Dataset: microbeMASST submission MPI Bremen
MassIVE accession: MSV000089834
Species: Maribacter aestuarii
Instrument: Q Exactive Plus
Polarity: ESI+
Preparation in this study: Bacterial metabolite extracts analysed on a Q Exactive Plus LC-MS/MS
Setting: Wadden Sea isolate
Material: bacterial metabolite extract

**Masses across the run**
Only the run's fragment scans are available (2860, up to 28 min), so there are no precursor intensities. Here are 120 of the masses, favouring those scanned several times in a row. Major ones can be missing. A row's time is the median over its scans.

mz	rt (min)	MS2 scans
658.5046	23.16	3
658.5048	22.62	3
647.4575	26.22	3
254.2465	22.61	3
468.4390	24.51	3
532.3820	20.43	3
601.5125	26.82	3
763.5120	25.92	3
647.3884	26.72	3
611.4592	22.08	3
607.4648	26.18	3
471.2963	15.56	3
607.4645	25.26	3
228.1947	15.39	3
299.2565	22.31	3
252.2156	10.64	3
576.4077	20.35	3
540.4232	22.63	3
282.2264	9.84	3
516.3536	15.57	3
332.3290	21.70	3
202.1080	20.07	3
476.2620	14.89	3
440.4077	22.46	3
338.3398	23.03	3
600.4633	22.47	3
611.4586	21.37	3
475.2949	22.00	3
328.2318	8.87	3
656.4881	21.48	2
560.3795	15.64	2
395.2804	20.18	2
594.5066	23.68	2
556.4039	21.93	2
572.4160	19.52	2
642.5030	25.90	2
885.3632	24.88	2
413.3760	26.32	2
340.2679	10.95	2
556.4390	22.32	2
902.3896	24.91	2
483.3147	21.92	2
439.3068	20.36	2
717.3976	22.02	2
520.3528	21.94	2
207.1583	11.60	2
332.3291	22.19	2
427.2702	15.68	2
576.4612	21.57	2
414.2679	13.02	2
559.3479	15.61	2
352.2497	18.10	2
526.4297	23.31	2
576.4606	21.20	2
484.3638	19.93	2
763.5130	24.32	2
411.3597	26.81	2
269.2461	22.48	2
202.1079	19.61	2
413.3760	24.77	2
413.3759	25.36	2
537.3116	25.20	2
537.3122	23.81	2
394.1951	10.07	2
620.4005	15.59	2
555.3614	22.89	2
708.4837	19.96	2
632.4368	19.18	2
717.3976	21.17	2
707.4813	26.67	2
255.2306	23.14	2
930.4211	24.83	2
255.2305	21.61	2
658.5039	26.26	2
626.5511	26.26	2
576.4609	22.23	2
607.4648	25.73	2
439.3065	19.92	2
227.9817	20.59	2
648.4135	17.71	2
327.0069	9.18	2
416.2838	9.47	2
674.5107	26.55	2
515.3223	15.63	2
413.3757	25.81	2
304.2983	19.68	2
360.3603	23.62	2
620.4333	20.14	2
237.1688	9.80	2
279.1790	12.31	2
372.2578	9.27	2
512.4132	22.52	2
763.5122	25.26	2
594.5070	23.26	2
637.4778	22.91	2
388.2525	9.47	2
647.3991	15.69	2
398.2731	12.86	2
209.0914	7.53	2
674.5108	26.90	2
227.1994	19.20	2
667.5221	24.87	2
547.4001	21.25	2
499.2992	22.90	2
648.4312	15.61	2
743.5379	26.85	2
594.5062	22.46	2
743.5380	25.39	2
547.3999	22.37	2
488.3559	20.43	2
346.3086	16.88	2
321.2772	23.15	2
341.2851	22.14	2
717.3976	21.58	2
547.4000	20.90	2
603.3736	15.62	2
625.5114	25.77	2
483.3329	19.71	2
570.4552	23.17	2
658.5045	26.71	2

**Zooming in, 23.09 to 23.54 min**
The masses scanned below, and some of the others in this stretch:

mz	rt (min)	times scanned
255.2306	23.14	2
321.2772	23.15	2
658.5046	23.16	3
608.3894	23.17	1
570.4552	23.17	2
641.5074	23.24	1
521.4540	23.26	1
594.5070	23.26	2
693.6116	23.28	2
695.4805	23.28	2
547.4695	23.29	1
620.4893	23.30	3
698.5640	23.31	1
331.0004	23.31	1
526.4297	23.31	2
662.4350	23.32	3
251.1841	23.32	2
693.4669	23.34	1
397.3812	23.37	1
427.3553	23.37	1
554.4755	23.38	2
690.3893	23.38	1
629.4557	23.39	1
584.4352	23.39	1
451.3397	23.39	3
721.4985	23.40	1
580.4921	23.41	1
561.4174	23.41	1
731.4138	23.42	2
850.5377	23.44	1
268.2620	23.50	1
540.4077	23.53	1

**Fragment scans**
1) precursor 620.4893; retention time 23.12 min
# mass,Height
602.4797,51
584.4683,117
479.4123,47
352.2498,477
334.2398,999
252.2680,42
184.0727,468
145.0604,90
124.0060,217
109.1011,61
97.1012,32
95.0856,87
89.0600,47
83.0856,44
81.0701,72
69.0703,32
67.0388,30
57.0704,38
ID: Fragments with one fitting formula: 145.0604 C5H9N2O3+, 109.1011 C8H13+, 95.0856 C7H11+, 81.0701 C6H9+.

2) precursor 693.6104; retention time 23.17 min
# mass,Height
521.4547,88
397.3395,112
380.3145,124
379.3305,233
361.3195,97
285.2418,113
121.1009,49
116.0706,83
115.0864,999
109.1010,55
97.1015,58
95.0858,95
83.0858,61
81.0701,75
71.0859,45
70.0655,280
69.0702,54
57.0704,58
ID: C42H81N2O5+; most likely C42H80N2O5 as [M+H]+. No structure assigned. (p = 0.96). Likely class: Carboxylic acids and derivatives.
Fragment ions: 521.4547 C33H61O4+; 380.3145 C23H42NO3+; 379.3305 C23H43N2O2+; 285.2418 C17H33O3+; 121.1009 C9H13+; 116.0706 C5H10NO2+; 115.0864 C5H11N2O+; 109.1010 C8H13+; 97.1015 C7H13+; 95.0858 C7H11+; 83.0858 C6H11+; 81.0701 C6H9+; 71.0859 C5H11+; 70.0655 C4H8N+; 69.0702 C5H9+; 57.0704 C4H9+
Candidates for C42H80N2O5 [M+H]+, with the chance of each: CCCCCCCCCCCCCCCC(CC(=O)NC(CCCN)C(=O)O)OC(=O)CCCCCCCCCC1CC1CCCCCC, p=0.24; CCCCCCCCCC=CCCCCCCCC(=O)OC(CCCCCCCCC)CCCCCCCC(=O)NC(CCCN)C(=O)O, p=0.03; CCCCCCCCC=CCCCCCCCCC(=O)OC(CCCCCCCCCCCCCCC)CC(=O)NC(CCCN)C(=O)O (in silico), p=0.03; other, p=0.70

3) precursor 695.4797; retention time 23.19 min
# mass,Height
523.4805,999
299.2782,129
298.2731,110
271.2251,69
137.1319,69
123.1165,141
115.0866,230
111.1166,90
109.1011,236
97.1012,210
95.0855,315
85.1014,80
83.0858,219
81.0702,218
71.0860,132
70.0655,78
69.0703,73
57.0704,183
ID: Fragments with one fitting formula: 137.1319 C10H17+, 115.0866 C5H11N2O+, 111.1166 C8H15+, 109.1011 C8H13+, 97.1012 C7H13+, 95.0855 C7H11+, 85.1014 C6H13+, 83.0858 C6H11+, 81.0702 C6H9+, 71.0860 C5H11+, 70.0655 C4H8N+, 69.0703 C5H9+.

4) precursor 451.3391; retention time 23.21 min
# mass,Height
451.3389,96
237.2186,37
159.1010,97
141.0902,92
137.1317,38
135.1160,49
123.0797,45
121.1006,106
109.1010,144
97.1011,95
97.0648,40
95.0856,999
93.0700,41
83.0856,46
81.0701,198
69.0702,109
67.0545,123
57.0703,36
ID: The ion is C27H47O5+. (p = 0.96).
Fragment ions: 451.3389 C27H47O5+ precursor; 159.1010 C8H15O3+; 141.0902 C8H13O2+; 135.1160 C10H15+; 123.0797 C8H11O+; 121.1006 C9H13+; 109.1010 C8H13+; 97.1011 C7H13+; 95.0856 C7H11+; 93.0700 C7H9+; 83.0856 C6H11+; 81.0701 C6H9+; 69.0702 C5H9+; 67.0545 C5H7+

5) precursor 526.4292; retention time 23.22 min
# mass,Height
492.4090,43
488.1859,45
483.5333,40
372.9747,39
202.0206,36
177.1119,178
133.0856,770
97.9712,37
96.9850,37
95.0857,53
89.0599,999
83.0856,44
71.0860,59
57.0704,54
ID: C27H60NO8+; most likely C27H56O8 as [M+NH4]+. No structure assigned. (p = 0.94).
Fragment ions: 95.0857 C7H11+; 83.0856 C6H11+; 71.0860 C5H11+; 57.0704 C4H9+
Candidates for C27H56O8 [M+NH4]+, with the chance of each: CCCCCCCCCCCCCOCCOCCOCCOCCOCCOCCOCCO, p=0.19; CCCCCCCCCCCC(C)OCCOCCOCCOCCOCCOCCOCCO (in silico), p=0.10; other, p=0.71

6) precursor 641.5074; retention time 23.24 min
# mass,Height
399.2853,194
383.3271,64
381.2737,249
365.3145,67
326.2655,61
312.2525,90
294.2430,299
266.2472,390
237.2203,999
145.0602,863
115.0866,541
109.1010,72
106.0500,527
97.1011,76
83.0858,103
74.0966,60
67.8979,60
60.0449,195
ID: C36H69N2O7+; most likely C36H68N2O7 as [M+H]+. No structure assigned. (p = 0.97).
Fragment ions: 399.2853 C21H39N2O5+; 383.3271 C22H43N2O3+; 381.2737 C21H37N2O4+; 312.2525 C18H34NO3+; 294.2430 C18H32NO2+; 266.2472 C17H32NO+; 237.2203 C16H29O+; 145.0602 C5H9N2O3+; 115.0866 C5H11N2O+; 109.1010 C8H13+; 106.0500 C3H8NO3+; 97.1011 C7H13+; 83.0858 C6H11+; 74.0966 C4H12N+; 60.0449 C2H6NO+
Candidates for C36H68N2O7 [M+H]+, with the chance of each: CC(C)CCCCCCCCCCCC(=O)OC(CCCCCCCCCCC(C)C)CC(=O)NCC(=O)NC(CO)C(=O)O, p=0.10; Topostin D (D640), CCCCCCCCCCCCCC(CC(=O)NCC(=O)NC(CO)C(=O)O)OC(=O)CCCCCCCCCCCC(C)C, p=0.08; other, p=0.82

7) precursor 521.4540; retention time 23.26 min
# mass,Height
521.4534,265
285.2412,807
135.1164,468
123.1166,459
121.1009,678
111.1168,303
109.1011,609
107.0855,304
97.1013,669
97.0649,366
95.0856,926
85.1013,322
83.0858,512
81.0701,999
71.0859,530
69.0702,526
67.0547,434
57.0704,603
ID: The ion is C33H61O4+. (p = 1.00). Likely class: Glycerolipids.
Fragment ions: 521.4534 C33H61O4+ precursor; 285.2412 C17H33O3+; 135.1164 C10H15+; 121.1009 C9H13+; 111.1168 C8H15+; 109.1011 C8H13+; 107.0855 C8H11+; 97.1013 C7H13+; 97.0649 C6H9O+; 95.0856 C7H11+; 85.1013 C6H13+; 83.0858 C6H11+; 81.0701 C6H9+; 71.0859 C5H11+; 69.0702 C5H9+; 67.0547 C5H7+; 57.0704 C4H9+

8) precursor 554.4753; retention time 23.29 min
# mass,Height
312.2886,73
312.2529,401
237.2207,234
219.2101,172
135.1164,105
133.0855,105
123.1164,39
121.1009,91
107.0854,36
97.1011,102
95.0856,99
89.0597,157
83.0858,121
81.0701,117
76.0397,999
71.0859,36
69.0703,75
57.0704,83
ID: C33H64NO5+; most likely C33H63NO5 as [M+H]+. No structure assigned. (p = 0.98). Likely class: Carboxylic acids and derivatives.
Fragment ions: 312.2886 C19H38NO2+; 312.2529 C18H34NO3+; 237.2207 C16H29O+; 219.2101 C16H27+; 135.1164 C10H15+; 121.1009 C9H13+; 97.1011 C7H13+; 95.0856 C7H11+; 83.0858 C6H11+; 81.0701 C6H9+; 76.0397 C2H6NO2+; 69.0703 C5H9+; 57.0704 C4H9+
Candidates for C33H63NO5 [M+H]+, with the chance of each: Topostin B-553, CCCCCCCCCCCCCC(CC(=O)NCC(=O)O)OC(=O)CCCCCCCCCCCC(C)C, p=0.15; CC(C)CCCCCCCCCCCC(=O)OC(CCCCCCCCCCC(C)C)CC(=O)NCC(=O)O, p=0.12; other, p=0.73

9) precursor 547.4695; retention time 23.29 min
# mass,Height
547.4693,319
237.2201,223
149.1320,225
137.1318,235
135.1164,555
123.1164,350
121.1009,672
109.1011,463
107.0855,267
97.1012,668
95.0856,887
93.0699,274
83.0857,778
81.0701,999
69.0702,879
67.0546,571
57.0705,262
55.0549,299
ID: The ion is C35H63O4+. (p = 0.99). Likely class: Glycerolipids.
Fragment ions: 547.4693 C35H63O4+ precursor; 237.2201 C16H29O+; 149.1320 C11H17+; 137.1318 C10H17+; 135.1164 C10H15+; 121.1009 C9H13+; 109.1011 C8H13+; 107.0855 C8H11+; 97.1012 C7H13+; 95.0856 C7H11+; 93.0699 C7H9+; 83.0857 C6H11+; 81.0701 C6H9+; 69.0702 C5H9+; 67.0546 C5H7+; 57.0705 C4H9+; 55.0549 C4H7+

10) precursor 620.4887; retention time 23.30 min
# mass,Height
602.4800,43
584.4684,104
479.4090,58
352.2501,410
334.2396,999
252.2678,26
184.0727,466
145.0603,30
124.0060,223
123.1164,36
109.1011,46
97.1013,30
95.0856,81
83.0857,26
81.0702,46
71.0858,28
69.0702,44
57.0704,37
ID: Formula C34H69NO6S ([M+H]+), rings plus double bonds: 1. No structure assigned.
Fragment ions: 602.4800 C34H68NO5S+; 584.4684 C34H66NO4S+; 352.2501 C17H38NO4S+; 334.2396 C17H36NO3S+; 124.0060 C2H6NO3S+; 109.1011 C8H13+; 95.0856 C7H11+; 81.0702 C6H9+; 69.0702 C5H9+

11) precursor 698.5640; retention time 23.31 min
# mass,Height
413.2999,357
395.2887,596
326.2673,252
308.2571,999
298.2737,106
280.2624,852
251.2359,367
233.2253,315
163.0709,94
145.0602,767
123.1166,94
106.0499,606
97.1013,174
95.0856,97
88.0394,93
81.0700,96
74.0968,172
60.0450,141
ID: [M+NH4]+ of C39H72N2O7; a weak lead is CCCCCCCCC=CCCCC(CCCCCCCC(=O)NCC(=O)NC(CO)C(=O)O)OC(=O)CCCCCCCCCCC or something close to it. (p = 0.52).
Fragment ions: 413.2999 C22H41N2O5+; 395.2887 C22H39N2O4+; 308.2571 C19H34NO2+; 298.2737 C18H36NO2+; 280.2624 C18H34NO+; 251.2359 C17H31O+; 233.2253 C17H29+; 163.0709 C5H11N2O4+; 145.0602 C5H9N2O3+; 106.0499 C3H8NO3+; 97.1013 C7H13+; 95.0856 C7H11+; 88.0394 C3H6NO2+; 81.0700 C6H9+; 74.0968 C4H12N+; 60.0450 C2H6NO+

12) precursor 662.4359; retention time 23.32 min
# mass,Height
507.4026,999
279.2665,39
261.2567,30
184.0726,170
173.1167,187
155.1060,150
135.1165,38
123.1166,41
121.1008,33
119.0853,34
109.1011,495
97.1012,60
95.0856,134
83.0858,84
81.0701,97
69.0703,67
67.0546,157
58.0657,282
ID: C34H65NO9P+; most likely C34H64NO9P as [M+H]+. No structure assigned. (p = 0.93).
Fragment ions: 507.4026 C31H55O5+; 184.0726 C5H15NO4P+; 173.1167 C9H17O3+; 155.1060 C9H15O2+; 109.1011 C8H13+; 97.1012 C7H13+; 95.0856 C7H11+; 83.0858 C6H11+; 81.0701 C6H9+; 69.0703 C5H9+; 67.0546 C5H7+; 58.0657 C3H8N+

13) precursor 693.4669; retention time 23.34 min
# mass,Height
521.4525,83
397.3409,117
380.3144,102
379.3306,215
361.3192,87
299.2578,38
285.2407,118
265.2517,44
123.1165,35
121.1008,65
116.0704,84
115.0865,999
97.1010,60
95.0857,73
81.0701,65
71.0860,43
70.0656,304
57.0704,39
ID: Fragments with one fitting formula: 121.1008 C9H13+, 116.0704 C5H10NO2+, 115.0865 C5H11N2O+, 97.1010 C7H13+, 95.0857 C7H11+, 81.0701 C6H9+, 70.0656 C4H8N+. Often a marker: 70.0656 (proline immonium); isomers are possible.

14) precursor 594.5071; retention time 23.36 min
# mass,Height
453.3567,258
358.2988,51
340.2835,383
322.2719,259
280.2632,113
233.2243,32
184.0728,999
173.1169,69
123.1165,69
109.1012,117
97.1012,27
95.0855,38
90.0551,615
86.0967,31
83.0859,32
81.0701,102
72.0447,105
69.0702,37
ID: Fragments with one fitting formula: 173.1169 C9H17O3+, 109.1012 C8H13+, 90.0551 C3H8NO2+, 81.0701 C6H9+, 72.0447 C3H6NO+.

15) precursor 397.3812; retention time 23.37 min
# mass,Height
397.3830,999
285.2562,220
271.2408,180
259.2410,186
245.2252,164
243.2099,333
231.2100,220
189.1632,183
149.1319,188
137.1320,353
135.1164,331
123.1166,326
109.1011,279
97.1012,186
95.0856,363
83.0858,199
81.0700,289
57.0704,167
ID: The ion is C29H49+. (p = 0.99).
Fragment ions: 397.3830 C29H49+ precursor; 271.2408 C20H31+; 259.2410 C19H31+; 245.2252 C18H29+; 243.2099 C18H27+; 231.2100 C17H27+; 189.1632 C14H21+; 149.1319 C11H17+; 137.1320 C10H17+; 135.1164 C10H15+; 109.1011 C8H13+; 97.1012 C7H13+; 95.0856 C7H11+; 83.0858 C6H11+; 81.0700 C6H9+; 57.0704 C4H9+

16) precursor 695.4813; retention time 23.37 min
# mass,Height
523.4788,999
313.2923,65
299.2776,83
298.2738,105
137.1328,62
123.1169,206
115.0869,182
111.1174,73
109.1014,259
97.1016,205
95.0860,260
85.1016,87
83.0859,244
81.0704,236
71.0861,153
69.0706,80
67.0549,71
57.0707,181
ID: Fragments with one fitting formula: 137.1328 C10H17+, 115.0869 C5H11N2O+, 109.1014 C8H13+, 97.1016 C7H13+, 95.0860 C7H11+, 83.0859 C6H11+.

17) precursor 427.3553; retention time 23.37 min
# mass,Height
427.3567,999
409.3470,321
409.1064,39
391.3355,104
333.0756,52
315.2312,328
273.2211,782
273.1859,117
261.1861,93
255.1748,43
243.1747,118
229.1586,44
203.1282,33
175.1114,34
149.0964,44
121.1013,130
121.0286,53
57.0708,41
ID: The ion is C29H47O2+. (p = 0.99).
Fragment ions: 427.3567 C29H47O2+ precursor; 409.3470 C29H45O+; 391.3355 C29H43+; 315.2312 C21H31O2+; 273.2211 C19H29O+; 255.1748 C18H23O+; 243.1747 C17H23O+; 229.1586 C16H21O+; 175.1114 C12H15O+; 149.0964 C10H13O+; 121.1013 C9H13+; 121.0286 C7H5O2+; 57.0708 C4H9+

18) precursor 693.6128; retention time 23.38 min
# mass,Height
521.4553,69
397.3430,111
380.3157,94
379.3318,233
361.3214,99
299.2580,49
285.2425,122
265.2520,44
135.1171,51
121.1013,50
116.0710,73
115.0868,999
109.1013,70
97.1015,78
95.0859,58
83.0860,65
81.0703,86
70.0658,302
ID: C42H81N2O5+; most likely C42H80N2O5 as [M+H]+. No structure assigned. (p = 0.96).
Fragment ions: 521.4553 C33H61O4+; 397.3430 C23H45N2O3+; 380.3157 C23H42NO3+; 379.3318 C23H43N2O2+; 361.3214 C23H41N2O+; 299.2580 C18H35O3+; 285.2425 C17H33O3+; 265.2520 C18H33O+; 135.1171 C10H15+; 121.1013 C9H13+; 116.0710 C5H10NO2+; 115.0868 C5H11N2O+; 109.1013 C8H13+; 97.1015 C7H13+; 95.0859 C7H11+; 83.0860 C6H11+; 81.0703 C6H9+; 70.0658 C4H8N+
Candidates for C42H80N2O5 [M+H]+, with the chance of each: CCCCCCCCCCCCCCCC(CC(=O)NC(CCCN)C(=O)O)OC(=O)CCCCCCCCCC1CC1CCCCCC, p=0.24; CCCCCCCCCC=CCCCCCCCC(=O)OC(CCCCCCCCC)CCCCCCCC(=O)NC(CCCN)C(=O)O, p=0.03; CCCCCCCCC=CCCCCCCCCC(=O)OC(CCCCCCCCCCCCCCC)CC(=O)NC(CCCN)C(=O)O (in silico), p=0.03; other, p=0.70

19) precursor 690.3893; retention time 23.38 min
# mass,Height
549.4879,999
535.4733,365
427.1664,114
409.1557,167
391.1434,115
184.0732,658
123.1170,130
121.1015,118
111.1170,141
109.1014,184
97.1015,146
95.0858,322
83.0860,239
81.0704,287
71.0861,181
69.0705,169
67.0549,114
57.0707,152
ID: Fragments with one fitting formula: 121.1015 C9H13+, 111.1170 C8H15+, 109.1014 C8H13+, 97.1015 C7H13+, 95.0858 C7H11+.

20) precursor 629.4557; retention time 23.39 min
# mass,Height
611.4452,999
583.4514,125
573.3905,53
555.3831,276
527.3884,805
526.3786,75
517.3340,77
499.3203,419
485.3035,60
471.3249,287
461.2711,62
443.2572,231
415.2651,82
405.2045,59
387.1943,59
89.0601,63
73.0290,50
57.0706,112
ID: Neutral losses: CH2O2 to 583.4514. Fragments with one fitting formula: 89.0601 C4H9O2+. Ranked ion formulas (unconfirmed): C30H65N2O11+ 0.37.

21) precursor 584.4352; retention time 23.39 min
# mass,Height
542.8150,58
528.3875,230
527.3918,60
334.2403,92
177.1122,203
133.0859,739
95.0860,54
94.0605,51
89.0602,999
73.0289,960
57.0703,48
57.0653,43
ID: The ion is C29H62NO10+. (p = 0.94).
Fragment ions: 177.1122 C8H17O4+; 133.0859 C6H13O3+; 95.0860 C7H11+; 89.0602 C4H9O2+; 73.0289 C3H5O2+; 57.0703 C4H9+

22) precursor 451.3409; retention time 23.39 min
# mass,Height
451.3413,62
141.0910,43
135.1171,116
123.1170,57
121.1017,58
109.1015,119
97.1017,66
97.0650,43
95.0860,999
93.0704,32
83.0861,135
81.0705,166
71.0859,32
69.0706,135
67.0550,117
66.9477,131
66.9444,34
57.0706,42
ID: The ion is C27H47O5+. (p = 0.96).
Fragment ions: 451.3413 C27H47O5+ precursor; 141.0910 C8H13O2+; 135.1171 C10H15+; 121.1017 C9H13+; 109.1015 C8H13+; 97.1017 C7H13+; 97.0650 C6H9O+; 95.0860 C7H11+; 83.0861 C6H11+; 81.0705 C6H9+; 69.0706 C5H9+; 67.0550 C5H7+; 57.0706 C4H9+

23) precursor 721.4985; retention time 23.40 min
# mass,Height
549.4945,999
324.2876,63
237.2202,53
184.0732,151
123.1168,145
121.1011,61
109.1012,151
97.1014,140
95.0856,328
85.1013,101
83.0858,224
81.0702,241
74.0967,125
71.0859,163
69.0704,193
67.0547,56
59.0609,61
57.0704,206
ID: The ion is C38H74O10P+. (p = 0.95).
Fragment ions: 237.2202 C16H29O+; 121.1011 C9H13+; 109.1012 C8H13+; 97.1014 C7H13+; 95.0856 C7H11+; 85.1013 C6H13+; 83.0858 C6H11+; 81.0702 C6H9+; 71.0859 C5H11+; 69.0704 C5H9+; 67.0547 C5H7+; 57.0704 C4H9+

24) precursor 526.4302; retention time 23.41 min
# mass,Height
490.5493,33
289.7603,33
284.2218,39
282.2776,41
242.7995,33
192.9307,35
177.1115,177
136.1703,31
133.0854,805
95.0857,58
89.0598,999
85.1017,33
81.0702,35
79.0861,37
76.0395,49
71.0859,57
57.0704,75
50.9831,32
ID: C27H60NO8+; most likely C27H56O8 as [M+NH4]+. No structure assigned. (p = 0.93). Likely class: Organooxygen compounds.
Fragment ions: 95.0857 C7H11+; 71.0859 C5H11+; 57.0704 C4H9+
Candidates for C27H56O8 [M+NH4]+, with the chance of each: CCCCCCCCCCCCCOCCOCCOCCOCCOCCOCCOCCO, p=0.19; CCCCCCCCCCCC(C)OCCOCCOCCOCCOCCOCCOCCO (in silico), p=0.10; other, p=0.71

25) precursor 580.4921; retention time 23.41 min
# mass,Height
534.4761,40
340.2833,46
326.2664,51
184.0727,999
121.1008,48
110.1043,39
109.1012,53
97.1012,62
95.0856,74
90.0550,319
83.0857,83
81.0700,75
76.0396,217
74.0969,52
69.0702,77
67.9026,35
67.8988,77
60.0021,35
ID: Fragments with one fitting formula: 109.1012 C8H13+, 97.1012 C7H13+, 95.0856 C7H11+, 90.0550 C3H8NO2+, 83.0857 C6H11+, 81.0700 C6H9+, 76.0396 C2H6NO2+, 69.0702 C5H9+.

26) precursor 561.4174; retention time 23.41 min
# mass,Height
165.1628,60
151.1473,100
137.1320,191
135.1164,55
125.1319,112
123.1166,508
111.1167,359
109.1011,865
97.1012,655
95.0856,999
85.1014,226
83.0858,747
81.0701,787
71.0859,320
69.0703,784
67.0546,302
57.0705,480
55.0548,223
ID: Fragments with one fitting formula: 137.1320 C10H17+, 135.1164 C10H15+, 125.1319 C9H17+, 111.1167 C8H15+, 109.1011 C8H13+, 97.1012 C7H13+, 95.0856 C7H11+, 85.1014 C6H13+, 83.0858 C6H11+, 81.0701 C6H9+, 71.0859 C5H11+, 69.0703 C5H9+, 67.0546 C5H7+.

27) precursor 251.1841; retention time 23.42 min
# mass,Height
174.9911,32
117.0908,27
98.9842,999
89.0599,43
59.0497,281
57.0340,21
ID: The ion is C12H27O5+. Some main peaks are unassigned, so the spectrum may be mixed.

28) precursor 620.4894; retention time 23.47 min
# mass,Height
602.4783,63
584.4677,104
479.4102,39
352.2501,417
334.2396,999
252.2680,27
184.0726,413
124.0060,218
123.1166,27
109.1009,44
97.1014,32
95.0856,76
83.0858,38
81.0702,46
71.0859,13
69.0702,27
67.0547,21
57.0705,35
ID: Fragments with one fitting formula: 95.0856 C7H11+. Ranked ion formulas (unconfirmed): C34H70NO6S+ 0.24.

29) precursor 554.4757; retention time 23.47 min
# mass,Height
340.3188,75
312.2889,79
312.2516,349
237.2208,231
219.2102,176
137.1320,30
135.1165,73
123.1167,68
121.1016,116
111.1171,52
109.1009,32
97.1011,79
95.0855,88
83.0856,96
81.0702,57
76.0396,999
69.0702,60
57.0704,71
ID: C33H64NO5+; most likely C33H63NO5 as [M+H]+. No structure assigned. (p = 0.99).
Fragment ions: 312.2889 C19H38NO2+; 237.2208 C16H29O+; 219.2102 C16H27+; 135.1165 C10H15+; 121.1016 C9H13+; 111.1171 C8H15+; 97.1011 C7H13+; 95.0855 C7H11+; 83.0856 C6H11+; 81.0702 C6H9+; 76.0396 C2H6NO2+; 69.0702 C5H9+; 57.0704 C4H9+
Candidates for C33H63NO5 [M+H]+, with the chance of each: Topostin B-553, CCCCCCCCCCCCCC(CC(=O)NCC(=O)O)OC(=O)CCCCCCCCCCCC(C)C, p=0.15; CC(C)CCCCCCCCCCCC(=O)OC(CCCCCCCCCCC(C)C)CC(=O)NCC(=O)O, p=0.12; other, p=0.73

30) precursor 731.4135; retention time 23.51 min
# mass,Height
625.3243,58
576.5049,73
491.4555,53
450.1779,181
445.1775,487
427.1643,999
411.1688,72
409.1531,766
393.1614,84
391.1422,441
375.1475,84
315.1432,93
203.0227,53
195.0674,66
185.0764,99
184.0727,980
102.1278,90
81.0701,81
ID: Fragments with one fitting formula: 102.1278 C6H16N+, 81.0701 C6H9+.

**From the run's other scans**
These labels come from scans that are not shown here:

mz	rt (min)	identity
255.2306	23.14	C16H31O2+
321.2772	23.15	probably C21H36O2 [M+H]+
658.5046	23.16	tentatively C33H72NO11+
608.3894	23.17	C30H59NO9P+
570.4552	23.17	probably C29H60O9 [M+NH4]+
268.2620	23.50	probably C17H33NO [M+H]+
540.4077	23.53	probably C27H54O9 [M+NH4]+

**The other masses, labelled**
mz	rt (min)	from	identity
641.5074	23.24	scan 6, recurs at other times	probably C36H68N2O7 [M+H]+ (perhaps background, or a peak's tail)
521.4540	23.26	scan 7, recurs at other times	C33H61O4+ (perhaps background, or a peak's tail)
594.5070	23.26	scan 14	not assigned
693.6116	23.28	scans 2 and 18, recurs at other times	probably C42H80N2O5 [M+H]+ (perhaps background, or a peak's tail)
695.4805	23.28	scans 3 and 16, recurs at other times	not assigned (perhaps background, or a peak's tail)
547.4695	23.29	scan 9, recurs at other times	C35H63O4+ (perhaps background, or a peak's tail)
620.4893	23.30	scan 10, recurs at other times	probably C34H69NO6S [M+H]+ (perhaps background, or a peak's tail)
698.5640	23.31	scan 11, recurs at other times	tentatively CCCCCCCCC=CCCCC(CCCCCCCC(=O)NCC(=O)NC(CO)C(=O)O)OC(=O)CCCCCCCCCCC or an isomer, C39H72N2O7 [M+NH4]+ (perhaps background, or a peak's tail)
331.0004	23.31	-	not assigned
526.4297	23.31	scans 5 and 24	probably C27H56O8 [M+NH4]+
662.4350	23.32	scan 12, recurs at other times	probably C34H64NO9P [M+H]+ (perhaps background, or a peak's tail)
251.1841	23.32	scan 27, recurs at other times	probably C12H27O5+ (the spectrum may be mixed) (perhaps background, or a peak's tail)
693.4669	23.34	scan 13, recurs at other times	not assigned (perhaps background, or a peak's tail)
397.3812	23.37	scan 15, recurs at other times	C29H49+ (perhaps background, or a peak's tail)
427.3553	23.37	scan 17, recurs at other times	C29H47O2+ (perhaps background, or a peak's tail)
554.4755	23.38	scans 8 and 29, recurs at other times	probably C33H63NO5 [M+H]+ (perhaps background, or a peak's tail)
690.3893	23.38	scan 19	not assigned
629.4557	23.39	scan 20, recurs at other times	not assigned (perhaps background, or a peak's tail)
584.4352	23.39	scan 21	C29H62NO10+
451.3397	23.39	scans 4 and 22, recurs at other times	C27H47O5+ (perhaps background, or a peak's tail)
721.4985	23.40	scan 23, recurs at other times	C38H74O10P+ (perhaps background, or a peak's tail)
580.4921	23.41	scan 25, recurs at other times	not assigned (perhaps background, or a peak's tail)
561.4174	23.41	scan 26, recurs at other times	not assigned (perhaps background, or a peak's tail)
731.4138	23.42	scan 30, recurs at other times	not assigned (perhaps background, or a peak's tail)
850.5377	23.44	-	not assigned